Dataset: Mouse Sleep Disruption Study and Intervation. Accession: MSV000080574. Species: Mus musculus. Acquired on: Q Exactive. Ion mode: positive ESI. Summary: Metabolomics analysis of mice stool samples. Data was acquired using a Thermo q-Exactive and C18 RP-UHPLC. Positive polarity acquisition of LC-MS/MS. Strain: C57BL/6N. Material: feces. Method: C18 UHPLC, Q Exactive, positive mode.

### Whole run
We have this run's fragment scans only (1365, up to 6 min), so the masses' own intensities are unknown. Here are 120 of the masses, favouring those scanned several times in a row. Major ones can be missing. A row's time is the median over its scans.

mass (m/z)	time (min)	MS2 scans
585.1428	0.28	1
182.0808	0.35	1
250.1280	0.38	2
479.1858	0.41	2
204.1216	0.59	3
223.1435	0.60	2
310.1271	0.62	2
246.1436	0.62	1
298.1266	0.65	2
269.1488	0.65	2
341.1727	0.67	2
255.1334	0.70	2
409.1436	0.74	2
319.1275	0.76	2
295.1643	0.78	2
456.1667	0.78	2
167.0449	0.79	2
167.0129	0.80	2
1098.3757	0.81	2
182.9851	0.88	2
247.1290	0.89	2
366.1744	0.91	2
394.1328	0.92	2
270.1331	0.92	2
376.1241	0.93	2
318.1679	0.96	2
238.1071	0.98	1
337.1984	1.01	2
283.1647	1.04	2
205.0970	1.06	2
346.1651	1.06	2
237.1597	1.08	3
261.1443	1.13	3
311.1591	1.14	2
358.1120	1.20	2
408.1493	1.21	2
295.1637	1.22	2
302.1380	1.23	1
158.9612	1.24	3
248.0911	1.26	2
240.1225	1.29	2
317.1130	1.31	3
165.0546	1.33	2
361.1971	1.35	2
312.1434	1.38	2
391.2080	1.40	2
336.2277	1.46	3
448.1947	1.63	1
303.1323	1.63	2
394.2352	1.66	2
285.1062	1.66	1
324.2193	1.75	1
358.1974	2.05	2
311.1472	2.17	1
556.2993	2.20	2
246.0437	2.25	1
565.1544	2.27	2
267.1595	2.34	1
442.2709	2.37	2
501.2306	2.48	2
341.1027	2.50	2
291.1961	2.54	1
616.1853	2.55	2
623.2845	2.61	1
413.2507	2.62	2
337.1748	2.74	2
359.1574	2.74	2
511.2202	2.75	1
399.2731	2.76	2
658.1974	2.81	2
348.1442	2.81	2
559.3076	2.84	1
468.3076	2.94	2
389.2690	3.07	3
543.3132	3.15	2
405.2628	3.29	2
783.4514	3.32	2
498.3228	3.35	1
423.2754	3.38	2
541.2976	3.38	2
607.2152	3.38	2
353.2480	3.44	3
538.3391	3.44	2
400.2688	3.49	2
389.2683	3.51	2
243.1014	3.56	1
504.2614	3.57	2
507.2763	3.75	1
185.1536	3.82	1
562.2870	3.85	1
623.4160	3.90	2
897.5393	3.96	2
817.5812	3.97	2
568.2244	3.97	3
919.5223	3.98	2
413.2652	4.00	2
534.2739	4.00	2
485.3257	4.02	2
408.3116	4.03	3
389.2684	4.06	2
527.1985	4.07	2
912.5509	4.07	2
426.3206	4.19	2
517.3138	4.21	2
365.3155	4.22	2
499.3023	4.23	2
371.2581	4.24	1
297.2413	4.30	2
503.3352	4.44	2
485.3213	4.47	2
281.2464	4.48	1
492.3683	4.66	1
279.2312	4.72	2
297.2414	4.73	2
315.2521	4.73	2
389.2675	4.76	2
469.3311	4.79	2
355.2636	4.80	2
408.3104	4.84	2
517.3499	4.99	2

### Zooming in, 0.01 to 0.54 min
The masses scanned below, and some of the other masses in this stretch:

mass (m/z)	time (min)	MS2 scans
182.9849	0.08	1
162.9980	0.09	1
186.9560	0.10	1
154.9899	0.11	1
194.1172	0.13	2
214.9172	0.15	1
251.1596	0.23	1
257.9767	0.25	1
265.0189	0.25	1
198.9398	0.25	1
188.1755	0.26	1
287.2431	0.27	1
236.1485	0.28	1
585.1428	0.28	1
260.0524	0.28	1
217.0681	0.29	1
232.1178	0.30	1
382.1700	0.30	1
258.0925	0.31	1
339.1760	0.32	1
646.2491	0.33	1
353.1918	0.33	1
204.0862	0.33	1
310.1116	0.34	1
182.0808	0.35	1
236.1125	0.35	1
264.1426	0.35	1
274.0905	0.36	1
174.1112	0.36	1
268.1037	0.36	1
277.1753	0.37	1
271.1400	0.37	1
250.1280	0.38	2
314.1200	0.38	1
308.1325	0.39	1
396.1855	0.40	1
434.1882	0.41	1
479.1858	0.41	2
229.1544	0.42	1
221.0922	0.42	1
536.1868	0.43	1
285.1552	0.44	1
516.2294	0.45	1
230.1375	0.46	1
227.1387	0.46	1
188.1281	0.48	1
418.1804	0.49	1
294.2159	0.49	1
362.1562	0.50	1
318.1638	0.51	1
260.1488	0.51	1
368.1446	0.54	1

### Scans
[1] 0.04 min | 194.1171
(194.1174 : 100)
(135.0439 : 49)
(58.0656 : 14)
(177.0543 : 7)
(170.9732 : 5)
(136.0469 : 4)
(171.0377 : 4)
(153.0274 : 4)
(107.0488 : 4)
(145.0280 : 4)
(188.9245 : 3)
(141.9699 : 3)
C11H16NO2+; most likely C11H15NO2 as [M+H]+. No structure assigned. This scan alone may not settle the call. Estimated probability 0.77.
Candidates for C11H15NO2 [M+H]+, with the chance of each: 0.08 Butyl 4-aminobenzoate, CCCCOC(=O)c1ccc(N)cc1; 0.05 CNC(C)Cc1cccc(C(=O)O)c1 (in silico); 0.03 4-[2-(methylamino)propyl]benzoic acid, CNC(C)Cc1ccc(C(=O)O)cc1; 0.84 not listed
Peak assignments: 58.0656 = C3H8N+; 107.0488 = C7H7O+; 135.0439 = C8H7O2+; 194.1174 = precursor

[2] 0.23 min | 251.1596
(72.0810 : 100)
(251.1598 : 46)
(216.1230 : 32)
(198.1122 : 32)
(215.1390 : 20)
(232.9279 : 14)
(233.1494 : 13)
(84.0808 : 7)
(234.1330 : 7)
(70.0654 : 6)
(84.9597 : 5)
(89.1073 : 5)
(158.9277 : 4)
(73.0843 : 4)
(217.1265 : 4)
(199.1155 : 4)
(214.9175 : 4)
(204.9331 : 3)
C10H23N2O5+; most likely C10H22N2O5 as [M+H]+. No structure assigned. Estimated probability 0.99. Likely class: Organooxygen compounds.
Peak assignments: 70.0654 = C4H8N+; 72.0810 = C4H10N+; 84.0808 = C5H10N+; 89.1073 = C4H13N2+; 198.1122 = C10H16NO3+; 215.1390 = C10H19N2O3+; 216.1230 = C10H18NO4+; 233.1494 = C10H21N2O4+; 234.1330 = C10H20NO5+; 251.1598 = precursor

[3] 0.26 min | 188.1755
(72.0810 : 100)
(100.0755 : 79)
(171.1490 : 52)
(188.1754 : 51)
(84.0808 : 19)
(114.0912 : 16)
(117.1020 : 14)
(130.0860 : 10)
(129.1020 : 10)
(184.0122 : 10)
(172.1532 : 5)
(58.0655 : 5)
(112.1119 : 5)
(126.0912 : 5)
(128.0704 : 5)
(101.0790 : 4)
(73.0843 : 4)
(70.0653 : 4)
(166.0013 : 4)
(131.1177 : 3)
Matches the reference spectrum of N1-Acetylspermidine. Formula C9H21N3O, ion [M+H]+, structure NCCCCNCCCNC(C)=O. (Organic acids and derivatives / Carboximidic acids and derivatives).
Peak assignments: 58.0655 = C3H8N+; 70.0653 = C4H8N+; 72.0810 = C4H10N+ (piece *CCCCN); 84.0808 = C5H10N+; 100.0755 = C5H10NO+ (piece *CCCNC(C)=O); 112.1119 = C7H14N+; 114.0912 = C6H12NO+; 117.1020 = C5H13N2O+ (piece *NCCCNC(C)=O); 129.1020 = C6H13N2O+ (piece *CNCCCNC(C)=O); 131.1177 = C6H15N2O+ (piece *CNCCCNC(C)=O); 171.1490 = C9H19N2O+; 188.1754 = precursor

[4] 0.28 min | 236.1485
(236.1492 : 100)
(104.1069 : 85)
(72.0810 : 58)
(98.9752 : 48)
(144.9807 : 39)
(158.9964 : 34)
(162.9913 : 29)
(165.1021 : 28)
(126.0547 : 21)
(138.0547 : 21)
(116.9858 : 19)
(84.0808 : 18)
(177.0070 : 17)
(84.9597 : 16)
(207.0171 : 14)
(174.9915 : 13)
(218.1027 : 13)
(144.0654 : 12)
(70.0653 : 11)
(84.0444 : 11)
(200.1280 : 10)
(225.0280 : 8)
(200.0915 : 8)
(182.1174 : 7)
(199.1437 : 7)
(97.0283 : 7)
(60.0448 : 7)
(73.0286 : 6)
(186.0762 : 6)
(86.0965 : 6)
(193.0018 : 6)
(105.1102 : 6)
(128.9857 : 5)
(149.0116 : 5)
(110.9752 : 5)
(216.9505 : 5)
Neutral losses: 2 H2O to 200.1280, C5H8O4 to 104.1069. Low-mass fragments fit 104.1069 C5H14NO+, 86.0965 C5H12N+, 84.0808 C5H10N+, 73.0286 C3H5O2+, 72.0810 C4H10N+, 70.0653 C4H8N+, 60.0448 C2H6NO+. Possible markers: 104.1069 (choline), 84.0808 (lysine or pipecolate immonium).

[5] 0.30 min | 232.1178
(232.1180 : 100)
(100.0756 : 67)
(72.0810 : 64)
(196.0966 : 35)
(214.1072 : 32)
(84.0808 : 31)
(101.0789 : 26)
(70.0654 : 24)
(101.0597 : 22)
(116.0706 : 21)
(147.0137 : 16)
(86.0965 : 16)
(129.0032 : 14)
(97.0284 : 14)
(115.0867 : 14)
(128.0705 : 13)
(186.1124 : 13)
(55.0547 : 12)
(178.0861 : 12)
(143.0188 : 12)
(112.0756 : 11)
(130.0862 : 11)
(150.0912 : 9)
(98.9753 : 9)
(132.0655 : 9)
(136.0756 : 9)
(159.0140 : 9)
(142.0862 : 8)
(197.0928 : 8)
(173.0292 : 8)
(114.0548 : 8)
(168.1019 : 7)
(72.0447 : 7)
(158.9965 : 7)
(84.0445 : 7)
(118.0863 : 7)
Ion formula C10H18NO5+; adduct and structure open. Estimated probability 0.99.
Peak assignments: 55.0547 = C4H7+; 70.0654 = C4H8N+; 72.0447 = C3H6NO+; 72.0810 = C4H10N+; 84.0445 = C4H6NO+; 84.0808 = C5H10N+; 86.0965 = C5H12N+; 97.0284 = C5H5O2+; 100.0756 = C5H10NO+; 101.0597 = C5H9O2+; 112.0756 = C6H10NO+; 114.0548 = C5H8NO2+; 116.0706 = C5H10NO2+; 118.0863 = C5H12NO2+; 128.0705 = C6H10NO2+; 130.0862 = C6H12NO2+; 132.0655 = C5H10NO3+; 136.0756 = C8H10NO+; 142.0862 = C7H12NO2+; 150.0912 = C9H12NO+; 168.1019 = C9H14NO2+; 178.0861 = C10H12NO2+; 186.1124 = C9H16NO3+; 196.0966 = C10H14NO3+; 214.1072 = C10H16NO4+; 232.1180 = precursor

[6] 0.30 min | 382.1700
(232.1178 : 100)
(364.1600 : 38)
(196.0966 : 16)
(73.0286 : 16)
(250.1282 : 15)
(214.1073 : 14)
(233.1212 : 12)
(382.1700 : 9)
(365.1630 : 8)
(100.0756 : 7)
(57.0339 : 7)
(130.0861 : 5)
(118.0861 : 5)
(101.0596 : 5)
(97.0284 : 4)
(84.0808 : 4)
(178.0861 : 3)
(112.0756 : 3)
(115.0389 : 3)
C15H28NO10+; most likely C15H27NO10 as [M+H]+. No structure assigned. Estimated probability 0.96. Likely class: Carboxylic acids and derivatives.
Peak assignments: 57.0339 = C3H5O+; 73.0286 = C3H5O2+; 84.0808 = C5H10N+; 97.0284 = C5H5O2+; 100.0756 = C5H10NO+; 101.0596 = C5H9O2+; 118.0861 = C5H12NO2+; 130.0861 = C6H12NO2+; 196.0966 = C10H14NO3+; 214.1073 = C10H16NO4+; 232.1178 = C10H18NO5+; 250.1282 = C10H20NO6+; 364.1600 = C15H26NO9+; 382.1700 = precursor

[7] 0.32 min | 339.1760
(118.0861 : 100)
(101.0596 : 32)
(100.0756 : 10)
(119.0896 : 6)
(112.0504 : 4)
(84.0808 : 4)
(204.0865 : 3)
Tentative formulas, best first: C13H27N2O8+, score 0.44. Low-mass fragments fit 118.0861 C5H12NO2+.

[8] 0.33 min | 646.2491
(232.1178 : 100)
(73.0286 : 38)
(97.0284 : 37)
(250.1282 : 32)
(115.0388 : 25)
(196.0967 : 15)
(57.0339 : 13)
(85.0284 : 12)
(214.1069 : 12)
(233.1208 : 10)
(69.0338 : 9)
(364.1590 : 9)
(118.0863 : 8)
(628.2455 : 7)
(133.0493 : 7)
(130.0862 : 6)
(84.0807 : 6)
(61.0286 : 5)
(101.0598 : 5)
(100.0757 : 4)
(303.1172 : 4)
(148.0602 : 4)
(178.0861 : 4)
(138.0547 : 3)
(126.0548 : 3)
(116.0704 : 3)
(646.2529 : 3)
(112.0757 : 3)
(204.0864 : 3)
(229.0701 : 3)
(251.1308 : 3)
Tentative formulas, best first: C32H40NO13+, score 0.35. Low-mass fragments fit 118.0863 C5H12NO2+, 115.0388 C5H7O3+, 101.0598 C5H9O2+, 85.0284 C4H5O2+, 84.0807 C5H10N+, 73.0286 C3H5O2+, 69.0338 C4H5O+, 61.0286 C2H5O2+, 57.0339 C3H5O+.

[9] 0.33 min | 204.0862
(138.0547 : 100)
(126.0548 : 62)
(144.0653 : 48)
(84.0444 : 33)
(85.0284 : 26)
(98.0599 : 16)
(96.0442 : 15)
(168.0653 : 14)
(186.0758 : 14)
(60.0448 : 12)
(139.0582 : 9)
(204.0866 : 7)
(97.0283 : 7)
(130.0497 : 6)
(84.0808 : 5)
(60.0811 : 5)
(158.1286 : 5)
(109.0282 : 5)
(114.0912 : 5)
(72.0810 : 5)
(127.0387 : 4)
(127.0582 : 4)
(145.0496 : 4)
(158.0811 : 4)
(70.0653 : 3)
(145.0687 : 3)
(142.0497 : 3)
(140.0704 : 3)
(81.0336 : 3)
Ion formula C8H14NO5+; adduct and structure open. Estimated probability 1.00. Likely class: Organooxygen compounds. Possibly formed in the source.
Peak assignments: 60.0448 = C2H6NO+; 60.0811 = C3H10N+; 72.0810 = C4H10N+; 84.0444 = C4H6NO+; 84.0808 = C5H10N+; 85.0284 = C4H5O2+; 96.0442 = C5H6NO+; 97.0283 = C5H5O2+; 98.0599 = C5H8NO+; 109.0282 = C6H5O2+; 114.0912 = C6H12NO+; 126.0548 = C6H8NO2+; 127.0387 = C6H7O3+; 130.0497 = C5H8NO3+; 138.0547 = C7H8NO2+; 144.0653 = C6H10NO3+; 145.0496 = C6H9O4+; 168.0653 = C8H10NO3+; 186.0758 = C8H12NO4+; 204.0866 = precursor

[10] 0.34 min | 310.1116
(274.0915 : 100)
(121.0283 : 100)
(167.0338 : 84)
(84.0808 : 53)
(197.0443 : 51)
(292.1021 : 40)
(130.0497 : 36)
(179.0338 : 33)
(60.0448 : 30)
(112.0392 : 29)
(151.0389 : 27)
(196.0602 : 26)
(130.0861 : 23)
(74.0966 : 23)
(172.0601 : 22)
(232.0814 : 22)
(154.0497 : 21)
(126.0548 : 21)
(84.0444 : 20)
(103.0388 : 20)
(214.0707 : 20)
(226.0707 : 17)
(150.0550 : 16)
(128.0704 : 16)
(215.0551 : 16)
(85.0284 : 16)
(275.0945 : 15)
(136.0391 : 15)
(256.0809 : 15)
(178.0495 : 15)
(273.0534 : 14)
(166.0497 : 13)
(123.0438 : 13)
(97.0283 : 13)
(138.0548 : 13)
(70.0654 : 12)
N-acetylneuraminate, C11H19NO9, [M+H]+, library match (level 2). SMILES CC(O)=NC1C(O)CC(O)(C(=O)O)OC1C(O)C(O)CO The isomer Aceneuramic acid (CC(=O)NC(C(O)CC(=O)C(=O)O)C(O)C(O)C(O)CO) fits about as well. Belongs to Organic oxygen compounds / Organooxygen compounds.
Peak assignments: 60.0448 = C2H6NO+; 84.0444 = C4H6NO+; 85.0284 = C4H5O2+; 103.0388 = C4H7O3+; 112.0392 = C5H6NO2+; 121.0283 = C7H5O2+; 123.0438 = C7H7O2+; 126.0548 = C6H8NO2+; 130.0497 = C5H8NO3+; 136.0391 = C7H6NO2+; 138.0548 = C7H8NO2+; 150.0550 = C8H8NO2+; 151.0389 = C8H7O3+; 154.0497 = C7H8NO3+; 166.0497 = C8H8NO3+; 167.0338 = C8H7O4+; 172.0601 = C7H10NO4+; 178.0495 = C9H8NO3+; 179.0338 = C9H7O4+; 196.0602 = C9H10NO4+; 197.0443 = C9H9O5+; 214.0707 = C9H12NO5+; 215.0551 = C9H11O6+; 232.0814 = C9H14NO6+; 256.0809 = C11H14NO6+; 274.0915 = C11H16NO7+; 292.1021 = C11H18NO8+

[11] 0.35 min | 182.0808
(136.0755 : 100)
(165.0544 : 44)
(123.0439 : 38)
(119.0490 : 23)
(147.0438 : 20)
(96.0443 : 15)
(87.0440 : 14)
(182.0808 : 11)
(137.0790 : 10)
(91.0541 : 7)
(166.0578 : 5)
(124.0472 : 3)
C9H11NO3, seen as [M+H]+. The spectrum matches Tyrosine, NC(Cc1ccc(O)cc1)C(=O)O (MSI level 2). (Carboxylic acids and derivatives).
Peak assignments: 91.0541 = C7H7+; 119.0490 = C8H7O+; 123.0439 = C7H7O2+; 136.0755 = C8H10NO+; 147.0438 = C9H7O2+; 165.0544 = C9H9O3+; 182.0808 = precursor

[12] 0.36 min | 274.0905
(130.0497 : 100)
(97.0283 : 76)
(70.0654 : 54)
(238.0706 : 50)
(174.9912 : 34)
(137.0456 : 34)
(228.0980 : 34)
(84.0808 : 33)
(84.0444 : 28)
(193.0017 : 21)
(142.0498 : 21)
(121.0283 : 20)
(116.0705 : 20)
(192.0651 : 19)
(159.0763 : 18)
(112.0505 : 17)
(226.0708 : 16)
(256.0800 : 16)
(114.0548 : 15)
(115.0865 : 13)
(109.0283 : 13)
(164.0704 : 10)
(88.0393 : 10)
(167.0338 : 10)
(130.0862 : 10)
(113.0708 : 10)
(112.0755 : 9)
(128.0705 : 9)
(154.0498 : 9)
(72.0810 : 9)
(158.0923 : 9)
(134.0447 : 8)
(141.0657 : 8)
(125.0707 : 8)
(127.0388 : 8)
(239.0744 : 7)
Appears at about the same time as scan 10, and together they fit one molecule, C11H19NO9, as [M+H]+ there and [M+H-2H2O]+ here. The ion is then C11H16NO7+.
Peak assignments: 70.0654 = C4H8N+; 72.0810 = C4H10N+; 84.0444 = C4H6NO+; 84.0808 = C5H10N+; 88.0393 = C3H6NO2+; 97.0283 = C5H5O2+; 109.0283 = C6H5O2+; 112.0755 = C6H10NO+; 114.0548 = C5H8NO2+; 116.0705 = C5H10NO2+; 121.0283 = C7H5O2+; 127.0388 = C6H7O3+; 128.0705 = C6H10NO2+; 130.0497 = C5H8NO3+; 130.0862 = C6H12NO2+; 134.0447 = C4H8NO4+; 142.0498 = C6H8NO3+; 154.0498 = C7H8NO3+; 164.0704 = C9H10NO2+; 167.0338 = C8H7O4+; 192.0651 = C10H10NO3+; 226.0708 = C10H12NO5+; 238.0706 = C11H12NO5+; 256.0800 = C11H14NO6+

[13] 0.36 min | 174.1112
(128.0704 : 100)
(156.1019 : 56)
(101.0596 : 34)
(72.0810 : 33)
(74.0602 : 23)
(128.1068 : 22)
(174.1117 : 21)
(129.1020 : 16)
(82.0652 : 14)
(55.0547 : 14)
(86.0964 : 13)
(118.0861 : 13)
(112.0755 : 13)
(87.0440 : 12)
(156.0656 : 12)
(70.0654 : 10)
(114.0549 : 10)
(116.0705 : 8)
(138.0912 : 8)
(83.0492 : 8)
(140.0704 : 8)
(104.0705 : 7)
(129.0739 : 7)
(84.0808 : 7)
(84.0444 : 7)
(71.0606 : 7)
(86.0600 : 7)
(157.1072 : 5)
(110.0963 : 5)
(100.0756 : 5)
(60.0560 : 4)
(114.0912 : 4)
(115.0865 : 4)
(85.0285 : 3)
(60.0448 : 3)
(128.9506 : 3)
C8H16NO3+; most likely C8H15NO3 as [M+H]+. No structure assigned. Estimated probability 0.90.
Peak assignments: 55.0547 = C4H7+; 70.0654 = C4H8N+; 72.0810 = C4H10N+; 74.0602 = C3H8NO+; 82.0652 = C5H8N+; 83.0492 = C5H7O+; 84.0444 = C4H6NO+; 84.0808 = C5H10N+; 86.0600 = C4H8NO+; 86.0964 = C5H12N+; 87.0440 = C4H7O2+; 100.0756 = C5H10NO+; 101.0596 = C5H9O2+; 104.0705 = C4H10NO2+; 110.0963 = C7H12N+; 112.0755 = C6H10NO+; 114.0549 = C5H8NO2+; 116.0705 = C5H10NO2+; 118.0861 = C5H12NO2+; 128.0704 = C6H10NO2+; 128.1068 = C7H14NO+; 138.0912 = C8H12NO+; 140.0704 = C7H10NO2+; 156.1019 = C8H14NO2+; 174.1117 = precursor

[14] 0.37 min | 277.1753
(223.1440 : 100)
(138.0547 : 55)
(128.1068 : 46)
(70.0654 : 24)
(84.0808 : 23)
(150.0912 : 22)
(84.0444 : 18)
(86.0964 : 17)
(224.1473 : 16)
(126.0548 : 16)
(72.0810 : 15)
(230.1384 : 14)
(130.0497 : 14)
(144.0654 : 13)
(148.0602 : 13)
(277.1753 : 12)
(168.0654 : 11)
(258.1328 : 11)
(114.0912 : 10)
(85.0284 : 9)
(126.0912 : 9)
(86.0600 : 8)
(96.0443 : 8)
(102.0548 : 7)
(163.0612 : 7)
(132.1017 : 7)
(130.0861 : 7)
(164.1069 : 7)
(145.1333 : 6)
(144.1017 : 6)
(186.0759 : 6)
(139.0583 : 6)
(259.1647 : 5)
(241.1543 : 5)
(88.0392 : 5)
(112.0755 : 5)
C12H25N2O5+; most likely C12H24N2O5 as [M+H]+. No structure assigned. Estimated probability 0.80.
Candidates for C12H24N2O5 [M+H]+, with the chance of each: 0.12 CC(=O)NCCCCCNCC(=O)C(O)C(O)CO (in silico); 0.88 not listed
Peak assignments: 70.0654 = C4H8N+; 72.0810 = C4H10N+; 84.0444 = C4H6NO+; 84.0808 = C5H10N+; 85.0284 = C4H5O2+; 86.0600 = C4H8NO+; 86.0964 = C5H12N+; 88.0392 = C3H6NO2+; 96.0443 = C5H6NO+; 102.0548 = C4H8NO2+; 112.0755 = C6H10NO+; 114.0912 = C6H12NO+; 126.0548 = C6H8NO2+; 126.0912 = C7H12NO+; 128.1068 = C7H14NO+; 130.0497 = C5H8NO3+; 130.0861 = C6H12NO2+; 132.1017 = C6H14NO2+; 138.0547 = C7H8NO2+; 144.0654 = C6H10NO3+; 144.1017 = C7H14NO2+; 145.1333 = C7H17N2O+; 148.0602 = C5H10NO4+; 150.0912 = C9H12NO+; 164.1069 = C10H14NO+; 223.1440 = C12H19N2O2+; 230.1384 = C11H20NO4+; 241.1543 = C12H21N2O3+; 259.1647 = C12H23N2O4+; 277.1753 = precursor

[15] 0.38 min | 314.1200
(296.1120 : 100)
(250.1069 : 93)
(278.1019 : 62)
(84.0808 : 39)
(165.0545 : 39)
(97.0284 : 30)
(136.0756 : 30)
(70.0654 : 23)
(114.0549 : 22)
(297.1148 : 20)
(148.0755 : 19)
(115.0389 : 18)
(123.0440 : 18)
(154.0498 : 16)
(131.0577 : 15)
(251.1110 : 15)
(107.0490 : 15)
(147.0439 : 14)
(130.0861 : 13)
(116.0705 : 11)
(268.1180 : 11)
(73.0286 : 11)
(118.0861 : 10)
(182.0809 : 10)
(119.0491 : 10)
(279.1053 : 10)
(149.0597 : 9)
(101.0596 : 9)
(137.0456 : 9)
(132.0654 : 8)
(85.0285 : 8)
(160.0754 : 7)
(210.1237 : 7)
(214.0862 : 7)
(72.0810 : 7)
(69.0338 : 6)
Ion formula C12H21NNaO7+; adduct and structure open. Another ion of the same compound would help confirm this. Estimated probability 0.93.
Peak assignments: 69.0338 = C4H5O+; 70.0654 = C4H8N+; 72.0810 = C4H10N+; 73.0286 = C3H5O2+; 84.0808 = C5H10N+; 85.0285 = C4H5O2+; 97.0284 = C5H5O2+; 101.0596 = C5H9O2+; 107.0490 = C7H7O+; 114.0549 = C5H8NO2+; 115.0389 = C5H7O3+; 116.0705 = C5H10NO2+; 118.0861 = C5H12NO2+; 119.0491 = C8H7O+; 123.0440 = C7H7O2+; 130.0861 = C6H12NO2+; 132.0654 = C5H10NO3+; 136.0756 = C8H10NO+; 147.0439 = C9H7O2+; 148.0755 = C9H10NO+; 149.0597 = C9H9O2+; 154.0498 = C7H8NO3+; 160.0754 = C10H10NO+; 165.0545 = C9H9O3+; 182.0809 = C9H12NO3+; 296.1120 = C12H19NNaO6+

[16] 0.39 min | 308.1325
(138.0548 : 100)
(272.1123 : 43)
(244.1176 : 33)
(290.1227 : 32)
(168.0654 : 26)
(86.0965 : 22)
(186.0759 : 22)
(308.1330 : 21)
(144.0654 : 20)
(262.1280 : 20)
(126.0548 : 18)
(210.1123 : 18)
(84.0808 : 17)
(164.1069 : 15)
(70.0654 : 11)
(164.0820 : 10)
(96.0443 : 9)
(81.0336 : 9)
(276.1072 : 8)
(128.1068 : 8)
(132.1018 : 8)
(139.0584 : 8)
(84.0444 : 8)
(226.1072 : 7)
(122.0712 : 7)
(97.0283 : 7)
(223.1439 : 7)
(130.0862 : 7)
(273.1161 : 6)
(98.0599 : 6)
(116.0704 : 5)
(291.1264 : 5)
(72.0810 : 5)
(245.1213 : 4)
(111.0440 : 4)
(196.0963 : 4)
C12H22NO8+; most likely C12H21NO8 as [M+H]+. No structure assigned. Estimated probability 0.91.
Peak assignments: 70.0654 = C4H8N+; 72.0810 = C4H10N+; 81.0336 = C5H5O+; 84.0444 = C4H6NO+; 84.0808 = C5H10N+; 86.0965 = C5H12N+; 96.0443 = C5H6NO+; 97.0283 = C5H5O2+; 98.0599 = C5H8NO+; 111.0440 = C6H7O2+; 116.0704 = C5H10NO2+; 126.0548 = C6H8NO2+; 128.1068 = C7H14NO+; 130.0862 = C6H12NO2+; 132.1018 = C6H14NO2+; 138.0548 = C7H8NO2+; 144.0654 = C6H10NO3+; 164.1069 = C10H14NO+; 168.0654 = C8H10NO3+; 186.0759 = C8H12NO4+; 210.1123 = C11H16NO3+; 226.1072 = C11H16NO4+; 244.1176 = C11H18NO5+; 262.1280 = C11H20NO6+; 272.1123 = C12H18NO6+; 276.1072 = C11H18NO7+; 290.1227 = C12H20NO7+; 308.1330 = precursor

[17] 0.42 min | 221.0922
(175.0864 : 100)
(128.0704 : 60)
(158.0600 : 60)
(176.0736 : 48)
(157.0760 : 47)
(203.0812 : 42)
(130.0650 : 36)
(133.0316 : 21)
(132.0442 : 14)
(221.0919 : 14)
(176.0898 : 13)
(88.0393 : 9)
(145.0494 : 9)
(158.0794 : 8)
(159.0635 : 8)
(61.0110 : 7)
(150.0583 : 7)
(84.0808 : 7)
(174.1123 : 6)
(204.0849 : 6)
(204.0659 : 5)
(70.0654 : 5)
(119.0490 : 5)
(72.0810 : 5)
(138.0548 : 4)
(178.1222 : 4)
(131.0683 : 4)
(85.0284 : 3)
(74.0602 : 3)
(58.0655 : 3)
C11H13N2O3+; most likely C11H12N2O3 as [M+H]+. No structure assigned. Estimated probability 0.82.
Candidates for C11H12N2O3 [M+H]+, with the chance of each: 0.36 Oxindolylalanine, NC(CC1C(=O)Nc2ccccc21)C(=O)O; 0.64 not listed
Peak assignments: 70.0654 = C4H8N+; 84.0808 = C5H10N+; 88.0393 = C3H6NO2+; 119.0490 = C8H7O+; 128.0704 = C6H10NO2+; 130.0650 = C9H8N+; 132.0442 = C8H6NO+; 138.0548 = C7H8NO2+; 157.0760 = C10H9N2+; 158.0600 = C10H8NO+; 175.0864 = C10H11N2O+; 203.0812 = C11H11N2O2+; 204.0659 = C11H10NO3+; 221.0919 = precursor

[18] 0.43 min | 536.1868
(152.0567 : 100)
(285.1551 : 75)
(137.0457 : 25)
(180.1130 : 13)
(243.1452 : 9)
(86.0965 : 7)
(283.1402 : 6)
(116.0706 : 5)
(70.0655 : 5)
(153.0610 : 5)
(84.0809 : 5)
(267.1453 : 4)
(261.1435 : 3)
Low-mass fragments fit 116.0706 C5H10NO2+, 86.0965 C5H12N+, 70.0655 C4H8N+.

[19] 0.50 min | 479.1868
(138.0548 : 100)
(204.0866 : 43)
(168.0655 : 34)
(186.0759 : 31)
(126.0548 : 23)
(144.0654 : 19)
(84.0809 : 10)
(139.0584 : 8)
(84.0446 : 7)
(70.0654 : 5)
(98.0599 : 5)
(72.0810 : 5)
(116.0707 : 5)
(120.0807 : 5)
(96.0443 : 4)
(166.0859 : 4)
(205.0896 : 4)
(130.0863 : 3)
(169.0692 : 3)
Likely (NAG)(NAM)-None, CC(=O)NC1C(OC2C(CO)OC(O)C(NC(C)=O)C2OC(C)C(=O)O)OC(CO)C(O)C1O or a close isomer (C19H32N2O13, [M+H-H2O]+). Estimated probability 0.80. Likely class: Organooxygen compounds.
Candidates, with the chance of each: 0.47 (NAG)(NAM)-None, CC(=O)NC1C(OC2C(CO)OC(O)C(NC(C)=O)C2OC(C)C(=O)O)OC(CO)C(O)C1O as [M+H-H2O]+; 0.07 (NAG)(anNAM)-None, CC(=O)NC1C(OC2C3COC(O3)C(NC(C)=O)C2OC(C)C(=O)O)OC(CO)C(O)C1O as [M+H]+; 0.07 beta-MurNAc-(1->4)-GlcpNAc, CC(=O)NC1C(O)OC(CO)C(OC2OC(CO)C(O)C(OC(C)C(=O)O)C2NC(C)=O)C1O as [M+H-H2O]+; 0.03 CC(=O)NC1C(OC(=O)C(C)OC2C(O)C(CO)OC(O)C2NC(C)=O)OC(CO)C(O)C1O as [M+H-H2O]+; 0.36 not listed
Peak assignments: 70.0654 = C4H8N+; 72.0810 = C4H10N+; 84.0446 = C4H6NO+; 84.0809 = C5H10N+; 96.0443 = C5H6NO+; 98.0599 = C5H8NO+; 116.0707 = C5H10NO2+; 120.0807 = C8H10N+; 126.0548 = C6H8NO2+; 138.0548 = C7H8NO2+; 144.0654 = C6H10NO3+; 168.0655 = C8H10NO3+; 186.0759 = C8H12NO4+; 204.0866 = C8H14NO5+

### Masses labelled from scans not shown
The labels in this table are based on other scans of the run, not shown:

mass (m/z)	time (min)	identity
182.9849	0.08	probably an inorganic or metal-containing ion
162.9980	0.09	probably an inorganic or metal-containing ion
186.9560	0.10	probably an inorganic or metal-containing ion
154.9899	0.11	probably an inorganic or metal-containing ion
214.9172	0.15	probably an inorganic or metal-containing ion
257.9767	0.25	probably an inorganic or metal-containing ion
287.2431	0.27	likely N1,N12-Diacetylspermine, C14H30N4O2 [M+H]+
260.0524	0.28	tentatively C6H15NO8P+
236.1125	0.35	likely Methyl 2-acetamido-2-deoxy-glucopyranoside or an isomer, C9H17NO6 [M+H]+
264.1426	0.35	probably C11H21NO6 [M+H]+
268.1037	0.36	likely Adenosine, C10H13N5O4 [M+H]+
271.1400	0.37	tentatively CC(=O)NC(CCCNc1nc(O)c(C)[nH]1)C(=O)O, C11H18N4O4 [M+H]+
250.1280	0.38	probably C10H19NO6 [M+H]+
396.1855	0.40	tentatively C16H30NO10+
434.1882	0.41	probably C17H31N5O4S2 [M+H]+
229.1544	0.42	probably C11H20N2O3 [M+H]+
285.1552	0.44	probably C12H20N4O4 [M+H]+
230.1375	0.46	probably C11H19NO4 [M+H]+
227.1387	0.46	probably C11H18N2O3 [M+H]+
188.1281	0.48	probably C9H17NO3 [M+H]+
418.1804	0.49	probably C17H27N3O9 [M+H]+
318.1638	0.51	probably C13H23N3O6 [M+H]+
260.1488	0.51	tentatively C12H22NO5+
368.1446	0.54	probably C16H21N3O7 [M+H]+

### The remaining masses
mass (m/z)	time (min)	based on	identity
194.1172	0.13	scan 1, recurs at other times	probably C11H15NO2 [M+H]+ (perhaps background, or a peak's tail)
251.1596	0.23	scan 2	probably C10H22N2O5 [M+H]+
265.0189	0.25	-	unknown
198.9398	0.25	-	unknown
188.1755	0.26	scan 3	putatively N1-Acetylspermidine, C9H21N3O [M+H]+
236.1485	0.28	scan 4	unknown
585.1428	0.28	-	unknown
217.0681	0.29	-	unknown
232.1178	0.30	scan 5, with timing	probably [M+H-H2O]+ of the molecule that gives 250.1280 (C10H19NO6)
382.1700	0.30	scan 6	probably C15H27NO10 [M+H]+
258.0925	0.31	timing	probably [M+Na]+ of the molecule that gives 236.1125 (likely Methyl 2-acetamido-2-deoxy-glucopyranoside or an isomer)
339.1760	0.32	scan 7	unknown
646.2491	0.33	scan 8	unknown
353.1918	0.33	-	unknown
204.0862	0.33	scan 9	C8H14NO5+
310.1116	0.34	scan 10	putatively N-acetylneuraminate or an isomer, C11H19NO9 [M+H]+
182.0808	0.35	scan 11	putatively Tyrosine, C9H11NO3 [M+H]+
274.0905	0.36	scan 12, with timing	probably [M+H-2H2O]+ of the molecule that gives 310.1116 (putatively N-acetylneuraminate or an isomer)
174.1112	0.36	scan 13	probably C8H15NO3 [M+H]+
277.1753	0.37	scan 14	probably C12H24N2O5 [M+H]+
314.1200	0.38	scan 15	probably C12H21NNaO7+
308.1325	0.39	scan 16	probably C12H21NO8 [M+H]+
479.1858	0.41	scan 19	likely (NAG)(NAM)-None or an isomer, C19H32N2O13 [M+H-H2O]+
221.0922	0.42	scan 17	probably C11H12N2O3 [M+H]+
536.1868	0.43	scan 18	unknown
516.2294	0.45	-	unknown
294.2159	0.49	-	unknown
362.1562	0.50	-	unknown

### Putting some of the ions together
- At 0.34 min, 2 masses probably come from one molecule, putatively N-acetylneuraminate or an isomer (C11H19NO9): 310.1116 [M+H]+ and 274.0905 [M+H-2H2O]+.
- At 0.35 min, 2 masses probably come from one molecule, likely Methyl 2-acetamido-2-deoxy-glucopyranoside or an isomer (C9H17NO6): 236.1125 [M+H]+ and 258.0925 [M+Na]+.
- At 0.38 min, 2 masses probably come from one molecule, C10H19NO6: 250.1280 [M+H]+ and 232.1178 [M+H-H2O]+.